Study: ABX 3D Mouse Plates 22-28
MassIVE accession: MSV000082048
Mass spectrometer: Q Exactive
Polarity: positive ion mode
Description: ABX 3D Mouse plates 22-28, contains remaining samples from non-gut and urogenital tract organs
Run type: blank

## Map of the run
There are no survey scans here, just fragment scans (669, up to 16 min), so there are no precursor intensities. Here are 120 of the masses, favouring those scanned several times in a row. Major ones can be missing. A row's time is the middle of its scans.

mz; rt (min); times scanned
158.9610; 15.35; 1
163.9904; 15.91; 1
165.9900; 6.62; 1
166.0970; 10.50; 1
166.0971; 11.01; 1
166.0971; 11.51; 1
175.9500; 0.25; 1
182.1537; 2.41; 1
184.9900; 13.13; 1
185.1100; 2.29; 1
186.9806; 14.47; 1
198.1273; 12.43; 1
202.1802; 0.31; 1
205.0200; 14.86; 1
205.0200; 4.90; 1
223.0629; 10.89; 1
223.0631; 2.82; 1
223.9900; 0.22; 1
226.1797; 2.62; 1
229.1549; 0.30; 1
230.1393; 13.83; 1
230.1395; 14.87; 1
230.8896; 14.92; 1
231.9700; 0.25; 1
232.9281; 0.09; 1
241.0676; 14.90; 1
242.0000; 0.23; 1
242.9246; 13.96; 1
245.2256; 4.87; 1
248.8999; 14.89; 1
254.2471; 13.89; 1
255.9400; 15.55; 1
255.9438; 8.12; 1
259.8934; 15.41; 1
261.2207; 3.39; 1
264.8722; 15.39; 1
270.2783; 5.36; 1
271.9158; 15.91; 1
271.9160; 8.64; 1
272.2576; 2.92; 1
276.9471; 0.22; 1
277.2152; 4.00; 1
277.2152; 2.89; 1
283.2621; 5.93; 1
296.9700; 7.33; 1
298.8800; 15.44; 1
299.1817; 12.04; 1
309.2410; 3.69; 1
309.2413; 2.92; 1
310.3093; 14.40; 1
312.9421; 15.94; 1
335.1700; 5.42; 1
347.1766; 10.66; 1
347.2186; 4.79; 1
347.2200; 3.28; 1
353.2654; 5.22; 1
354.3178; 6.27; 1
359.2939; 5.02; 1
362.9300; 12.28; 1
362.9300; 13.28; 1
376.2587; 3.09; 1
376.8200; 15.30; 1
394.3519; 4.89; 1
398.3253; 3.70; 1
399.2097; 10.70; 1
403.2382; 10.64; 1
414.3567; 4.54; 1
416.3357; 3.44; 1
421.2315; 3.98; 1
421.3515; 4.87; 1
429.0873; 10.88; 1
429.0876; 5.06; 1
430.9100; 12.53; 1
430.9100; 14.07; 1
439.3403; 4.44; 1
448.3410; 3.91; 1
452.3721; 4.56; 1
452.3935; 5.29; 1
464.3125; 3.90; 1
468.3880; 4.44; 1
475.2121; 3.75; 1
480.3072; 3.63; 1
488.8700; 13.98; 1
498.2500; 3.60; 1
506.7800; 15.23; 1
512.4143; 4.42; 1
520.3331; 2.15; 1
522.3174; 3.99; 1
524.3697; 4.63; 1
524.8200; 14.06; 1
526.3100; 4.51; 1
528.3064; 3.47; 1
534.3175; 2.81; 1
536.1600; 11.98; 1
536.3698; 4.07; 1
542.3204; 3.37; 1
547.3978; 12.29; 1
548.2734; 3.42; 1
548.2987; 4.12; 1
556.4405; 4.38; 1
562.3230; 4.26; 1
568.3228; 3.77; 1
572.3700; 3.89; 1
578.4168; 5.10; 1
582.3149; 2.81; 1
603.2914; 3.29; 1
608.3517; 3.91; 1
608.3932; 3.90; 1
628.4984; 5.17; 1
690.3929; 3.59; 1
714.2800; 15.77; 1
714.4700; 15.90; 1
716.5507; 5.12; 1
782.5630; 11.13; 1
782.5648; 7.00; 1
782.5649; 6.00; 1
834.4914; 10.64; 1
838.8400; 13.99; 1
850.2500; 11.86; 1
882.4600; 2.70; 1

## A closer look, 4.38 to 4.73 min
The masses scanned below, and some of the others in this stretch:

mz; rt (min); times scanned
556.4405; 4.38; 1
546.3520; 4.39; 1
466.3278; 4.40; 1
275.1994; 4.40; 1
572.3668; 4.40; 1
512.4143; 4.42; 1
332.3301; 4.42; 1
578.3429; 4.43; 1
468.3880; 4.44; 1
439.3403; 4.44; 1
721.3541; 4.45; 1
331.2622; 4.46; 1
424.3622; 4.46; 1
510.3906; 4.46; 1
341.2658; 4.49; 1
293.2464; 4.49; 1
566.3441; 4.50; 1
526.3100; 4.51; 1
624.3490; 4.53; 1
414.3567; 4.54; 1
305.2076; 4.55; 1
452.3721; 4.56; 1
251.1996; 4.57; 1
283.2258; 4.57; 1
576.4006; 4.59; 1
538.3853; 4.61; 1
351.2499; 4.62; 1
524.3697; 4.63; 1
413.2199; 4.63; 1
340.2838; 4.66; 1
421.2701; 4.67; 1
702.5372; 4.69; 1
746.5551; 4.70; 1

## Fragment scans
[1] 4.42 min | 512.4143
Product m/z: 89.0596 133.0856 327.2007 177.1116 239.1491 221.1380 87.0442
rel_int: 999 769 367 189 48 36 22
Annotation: Assigned ions: 327.2007 C14H31O8+, 177.1116 C8H17O4+, 133.0856 C6H13O3+, 89.0596 C4H9O2+. Ion C26H58NO8+, likely [M+NH4]+ of C26H54O8; structure open. Confidence 0.96. Likely class: Organooxygen compounds.

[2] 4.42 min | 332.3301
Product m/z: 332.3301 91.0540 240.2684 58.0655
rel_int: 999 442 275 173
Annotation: Peaks explained: 240.2684 C16H34N+, 91.0540 C7H7+, 58.0655 C3H8N+. Benzyl-dimethyl-tetradecylammonium, CCCCCCCCCCCCCC[N+](C)(C)Cc1ccccc1 or a close isomer (C23H42N, [M]+). Confidence 0.96.
Chance of each structure for C23H42N [M]+:
Benzyl-dimethyl-tetradecylammonium, CCCCCCCCCCCCCC[N+](C)(C)Cc1ccccc1: 0.48
none of these: 0.52

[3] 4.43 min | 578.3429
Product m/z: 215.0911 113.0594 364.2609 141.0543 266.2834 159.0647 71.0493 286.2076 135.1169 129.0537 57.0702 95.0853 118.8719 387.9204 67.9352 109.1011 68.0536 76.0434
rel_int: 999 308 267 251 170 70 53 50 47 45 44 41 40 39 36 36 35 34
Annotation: Candidate ion formulas, none certain: C28H53NO9P+, score 0.67; C30H48N3O8+, score 0.10. Top candidate: [M+H]+ of C28H52NO9P. Under C28H53NO9P+: assigned product ions: 215.0911 C10H15O5+, 113.0594 C6H9O2+.

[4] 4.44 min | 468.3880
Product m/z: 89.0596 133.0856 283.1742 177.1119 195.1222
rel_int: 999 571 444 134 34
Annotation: Ion C24H54NO7+, likely [M+NH4]+ of C24H50O7; structure open. Confidence 0.84. Likely class: Organooxygen compounds.
Chance of each structure for C24H50O7 [M+NH4]+:
Hexaethylene glycol monododecyl ether, CCCCCCCCCCCCOCCOCCOCCOCCOCCOCCO: 0.38
CCCCCCCCCCC(C)OCCOCCOCCOCCOCCOCCO (in silico): 0.05
none of these: 0.57

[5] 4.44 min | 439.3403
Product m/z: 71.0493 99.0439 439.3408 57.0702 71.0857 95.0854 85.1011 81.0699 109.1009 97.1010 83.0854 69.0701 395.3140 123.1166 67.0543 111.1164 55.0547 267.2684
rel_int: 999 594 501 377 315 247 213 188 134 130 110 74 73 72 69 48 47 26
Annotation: Composition C26H47O5+; not identified further. Confidence 0.97.

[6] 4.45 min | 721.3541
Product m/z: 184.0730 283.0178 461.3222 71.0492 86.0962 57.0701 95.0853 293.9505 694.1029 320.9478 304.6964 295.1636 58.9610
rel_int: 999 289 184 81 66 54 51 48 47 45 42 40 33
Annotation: By mass alone: 95.0853 C7H11+, 86.0962 C5H12N+, 71.0492 C4H7O+, 57.0701 C4H9+.

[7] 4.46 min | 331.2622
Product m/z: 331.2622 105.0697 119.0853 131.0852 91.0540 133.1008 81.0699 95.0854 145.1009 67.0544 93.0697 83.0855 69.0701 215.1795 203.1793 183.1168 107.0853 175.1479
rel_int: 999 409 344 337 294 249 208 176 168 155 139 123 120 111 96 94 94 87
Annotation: Ion C22H35O2+, likely [M+H]+ of C22H34O2; structure open. Confidence 0.80. Likely class: Fatty Acyls.

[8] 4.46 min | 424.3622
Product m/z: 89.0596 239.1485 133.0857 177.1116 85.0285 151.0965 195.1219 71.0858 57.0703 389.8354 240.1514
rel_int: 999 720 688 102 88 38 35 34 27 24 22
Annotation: Assigned ions: 239.1485 C10H23O6+, 85.0285 C4H5O2+. [M+NH4]+ of C22H46O6; probably Laureth-5, CCCCCCCCCCCCOCCOCCOCCOCCOCCO or a near isomer. Confidence 0.77. Likely class: Organooxygen compounds.
Chance of each structure for C22H46O6 [M+NH4]+:
Laureth-5, CCCCCCCCCCCCOCCOCCOCCOCCOCCO: 0.49
CCCCCCCCCCC(C)OCCOCCOCCOCCOCCO: 0.17
CCCCCCCCCC(CC)OCCOCCOCCOCCOCCO: 0.09
CCCCCCCC(CCCC)OCCOCCOCCOCCOCCO: 0.04
none of these: 0.21

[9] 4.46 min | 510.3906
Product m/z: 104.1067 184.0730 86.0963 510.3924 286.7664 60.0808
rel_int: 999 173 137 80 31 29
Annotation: Ion C26H57NO6P+, likely [M+H]+ of C26H56NO6P; structure open. Confidence 0.97. Likely class: Glycerophospholipids.

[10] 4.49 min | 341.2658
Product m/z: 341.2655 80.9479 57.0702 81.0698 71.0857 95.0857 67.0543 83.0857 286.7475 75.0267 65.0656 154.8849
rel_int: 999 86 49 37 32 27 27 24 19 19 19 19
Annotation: By mass alone: 95.0857 C7H11+, 81.0698 C6H9+, 71.0857 C5H11+, 67.0543 C5H7+, 57.0702 C4H9+.

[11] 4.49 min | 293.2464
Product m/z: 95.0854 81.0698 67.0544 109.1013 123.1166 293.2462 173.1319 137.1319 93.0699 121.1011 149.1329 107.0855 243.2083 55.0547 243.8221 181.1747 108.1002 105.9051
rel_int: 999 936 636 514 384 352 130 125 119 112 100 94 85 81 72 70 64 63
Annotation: Tentatively the lipid FA 18:3 methyl ester (C19H32O2, [M+H]+). Confidence 0.54.

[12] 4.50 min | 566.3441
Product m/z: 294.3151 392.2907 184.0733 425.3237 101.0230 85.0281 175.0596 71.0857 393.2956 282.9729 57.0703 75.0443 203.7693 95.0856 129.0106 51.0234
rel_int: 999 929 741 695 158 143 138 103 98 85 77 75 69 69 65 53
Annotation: Peaks explained: 392.2907 C20H43NO4P+, 294.3151 C20H40N+. Ion formula probably C27H53NO9P+. Confidence 0.67.

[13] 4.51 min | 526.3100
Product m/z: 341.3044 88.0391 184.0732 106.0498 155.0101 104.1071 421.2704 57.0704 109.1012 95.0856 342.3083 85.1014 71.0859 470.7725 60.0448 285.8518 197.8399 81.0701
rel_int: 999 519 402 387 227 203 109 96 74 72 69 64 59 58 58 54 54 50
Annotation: By mass alone: 109.1012 C8H13+, 106.0498 C3H8NO3+, 104.1071 C5H14NO+, 88.0391 C3H6NO2+, 57.0704 C4H9+. Commonly read as 104.1071 (choline), though other structures fit. Candidate ion formulas, none certain: C24H49NO9P+, score 0.09.

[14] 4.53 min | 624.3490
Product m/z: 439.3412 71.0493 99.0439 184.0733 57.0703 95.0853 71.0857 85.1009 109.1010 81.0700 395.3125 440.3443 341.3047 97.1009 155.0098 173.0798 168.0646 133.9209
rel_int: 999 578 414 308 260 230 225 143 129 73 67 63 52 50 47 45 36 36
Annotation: Tentatively the lipid PS 23:1;O (C29H54NO11P, [M+H]+). Confidence 0.73.

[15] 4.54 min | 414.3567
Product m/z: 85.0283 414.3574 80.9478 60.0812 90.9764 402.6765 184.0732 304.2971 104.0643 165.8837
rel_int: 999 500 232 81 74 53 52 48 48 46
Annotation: Composition C24H48NO4+; not identified further. Confidence 0.98. Likely class: Fatty Acyls.

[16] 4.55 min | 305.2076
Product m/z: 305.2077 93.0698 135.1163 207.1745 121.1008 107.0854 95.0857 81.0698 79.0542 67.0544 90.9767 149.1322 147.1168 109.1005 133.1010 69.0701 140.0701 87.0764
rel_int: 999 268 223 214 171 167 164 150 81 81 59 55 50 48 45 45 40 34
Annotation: Tentatively the lipid FA 16:2;O methyl ester (C17H30O3, [M+Na]+). Another ion of the same compound would help confirm this. Confidence 0.56.

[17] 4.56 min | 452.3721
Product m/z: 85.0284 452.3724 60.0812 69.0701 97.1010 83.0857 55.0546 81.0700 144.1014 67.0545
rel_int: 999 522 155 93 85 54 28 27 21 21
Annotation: Peaks explained: 97.1010 C7H13+, 85.0284 C4H5O2+, 83.0857 C6H11+, 69.0701 C5H9+, 60.0812 C3H10N+. Composition C27H50NO4+; not identified further. Confidence 1.00. Likely class: Fatty Acyls.

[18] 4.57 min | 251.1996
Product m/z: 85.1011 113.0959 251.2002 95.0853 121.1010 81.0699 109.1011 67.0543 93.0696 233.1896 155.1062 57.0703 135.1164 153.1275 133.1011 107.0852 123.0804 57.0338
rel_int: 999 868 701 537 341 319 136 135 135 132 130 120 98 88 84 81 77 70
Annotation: Assigned product ions: 113.0959 C7H13O+, 85.1011 C6H13+. Composition C16H27O2+; not identified further. Confidence 1.00.

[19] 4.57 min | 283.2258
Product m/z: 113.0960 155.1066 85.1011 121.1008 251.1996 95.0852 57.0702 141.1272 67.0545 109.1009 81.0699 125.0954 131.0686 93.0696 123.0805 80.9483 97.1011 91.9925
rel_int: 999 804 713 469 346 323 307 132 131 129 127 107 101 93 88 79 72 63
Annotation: Elutes with scan 16, and the two masses fit one molecule, C17H30O3, as [M+Na]+ there and [M+H]+ here. So this ion is probably C17H31O3+.

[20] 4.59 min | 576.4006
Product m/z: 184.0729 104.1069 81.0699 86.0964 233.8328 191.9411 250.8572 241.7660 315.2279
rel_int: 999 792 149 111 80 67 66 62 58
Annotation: Peaks explained: 184.0729 C5H15NO4P+, 104.1069 C5H14NO+, 81.0699 C6H9+. LPC 22:2, C30H58NO7P, [M+H]+; lysophosphatidylcholine by its class-specific fragments.

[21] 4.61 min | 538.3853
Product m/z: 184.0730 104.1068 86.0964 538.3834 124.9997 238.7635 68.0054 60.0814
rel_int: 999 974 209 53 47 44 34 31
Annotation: LPC 19:0, C27H56NO7P, [M+H]+; lysophosphatidylcholine by its class-specific fragments.

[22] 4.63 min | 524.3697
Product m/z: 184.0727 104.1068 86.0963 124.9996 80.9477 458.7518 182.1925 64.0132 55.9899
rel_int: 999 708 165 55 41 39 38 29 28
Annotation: Peaks explained: 184.0727 C5H15NO4P+, 124.9996 C2H6O4P+, 104.1068 C5H14NO+, 86.0963 C5H12N+. Level 3: LPC 18:0 | C26H54NO7P | [M+H]+.

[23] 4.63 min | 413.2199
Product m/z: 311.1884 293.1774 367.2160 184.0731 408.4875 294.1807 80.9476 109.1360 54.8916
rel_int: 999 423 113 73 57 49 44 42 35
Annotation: Precursor loses CH2O2 to 367.2160. Candidate ion formulas, none certain: C19H33N4O4S+, score 0.14.

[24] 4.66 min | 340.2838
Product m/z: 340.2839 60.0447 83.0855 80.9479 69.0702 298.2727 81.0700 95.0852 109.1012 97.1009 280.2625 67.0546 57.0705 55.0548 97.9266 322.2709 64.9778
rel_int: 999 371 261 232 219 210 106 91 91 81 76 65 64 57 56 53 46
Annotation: Assigned product ions: 298.2727 C18H36NO2+, 95.0852 C7H11+, 83.0855 C6H11+, 81.0700 C6H9+, 69.0702 C5H9+, 60.0447 C2H6NO+. Composition C20H38NO3+; not identified further. Confidence 1.00.

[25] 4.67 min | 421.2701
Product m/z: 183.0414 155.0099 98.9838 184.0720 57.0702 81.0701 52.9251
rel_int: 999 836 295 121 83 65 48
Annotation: Assigned product ions: 183.0414 C5H12O5P+, 155.0099 C3H8O5P+, 98.9838 H4O4P+, 57.0702 C4H9+. Ion formula probably C21H42O6P+. Confidence 0.58.

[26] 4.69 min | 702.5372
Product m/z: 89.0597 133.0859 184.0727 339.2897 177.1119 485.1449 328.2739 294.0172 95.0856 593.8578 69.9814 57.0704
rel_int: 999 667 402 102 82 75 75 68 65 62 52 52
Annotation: By mass alone: 133.0859 C6H13O3+, 95.0856 C7H11+, 89.0597 C4H9O2+, 57.0704 C4H9+. Commonly read as 133.0859 (polyethylene glycol unit), 89.0597 (polyethylene glycol unit), though other structures fit.

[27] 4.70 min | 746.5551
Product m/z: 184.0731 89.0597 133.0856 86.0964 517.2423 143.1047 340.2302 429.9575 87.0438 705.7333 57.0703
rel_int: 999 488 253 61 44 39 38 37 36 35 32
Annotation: By mass alone: 133.0856 C6H13O3+, 89.0597 C4H9O2+, 86.0964 C5H12N+. Commonly read as 133.0856 (polyethylene glycol unit), 89.0597 (polyethylene glycol unit), though other structures fit.

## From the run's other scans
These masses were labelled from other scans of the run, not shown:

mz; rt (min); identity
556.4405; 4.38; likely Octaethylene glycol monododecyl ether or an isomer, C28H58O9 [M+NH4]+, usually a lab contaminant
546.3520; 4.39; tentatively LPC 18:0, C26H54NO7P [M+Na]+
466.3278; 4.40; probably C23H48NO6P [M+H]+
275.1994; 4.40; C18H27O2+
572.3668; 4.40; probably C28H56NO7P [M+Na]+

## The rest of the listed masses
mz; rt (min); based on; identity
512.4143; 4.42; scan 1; probably C26H54O8 [M+NH4]+, in a PEG-type series, so probably a contaminant
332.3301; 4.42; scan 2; Benzyl-dimethyl-tetradecylammonium or an isomer, C23H42N [M]+, usually a lab contaminant
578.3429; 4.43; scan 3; unlabelled
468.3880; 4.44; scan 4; probably C24H50O7 [M+NH4]+, in a PEG-type series, so probably a contaminant
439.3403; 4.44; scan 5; C26H47O5+
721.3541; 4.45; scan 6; unlabelled
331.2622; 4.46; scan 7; probably C22H34O2 [M+H]+
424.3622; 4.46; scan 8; likely Laureth-5 or an isomer, C22H46O6 [M+NH4]+, usually a lab contaminant
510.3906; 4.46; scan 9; probably C26H56NO6P [M+H]+
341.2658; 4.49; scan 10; unlabelled
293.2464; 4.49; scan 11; tentatively FA 18:3 methyl ester, C19H32O2 [M+H]+
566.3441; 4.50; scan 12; tentatively C27H53NO9P+
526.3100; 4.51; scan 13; unlabelled
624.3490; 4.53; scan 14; tentatively PS 23:1;O, C29H54NO11P [M+H]+
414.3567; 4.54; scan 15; C24H48NO4+
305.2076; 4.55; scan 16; tentatively FA 16:2;O methyl ester, C17H30O3 [M+Na]+
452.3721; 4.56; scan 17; C27H50NO4+
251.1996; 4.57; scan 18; C16H27O2+
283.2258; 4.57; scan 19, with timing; probably [M+H]+ of the molecule that gives 305.2076 (tentatively FA 16:2;O methyl ester)
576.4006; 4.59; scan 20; LPC 22:2, C30H58NO7P [M+H]+
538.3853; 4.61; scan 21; LPC 19:0, C27H56NO7P [M+H]+
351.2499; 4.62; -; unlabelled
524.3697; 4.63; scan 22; LPC 18:0, C26H54NO7P [M+H]+
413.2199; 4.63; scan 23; unlabelled
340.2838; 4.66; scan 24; C20H38NO3+
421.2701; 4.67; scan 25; tentatively C21H42O6P+
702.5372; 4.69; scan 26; unlabelled
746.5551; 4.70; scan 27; unlabelled

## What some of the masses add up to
- At 4.55 min, 2 masses probably come from one molecule, tentatively FA 16:2;O methyl ester (C17H30O3): 305.2076 [M+Na]+ and 283.2258 [M+H]+.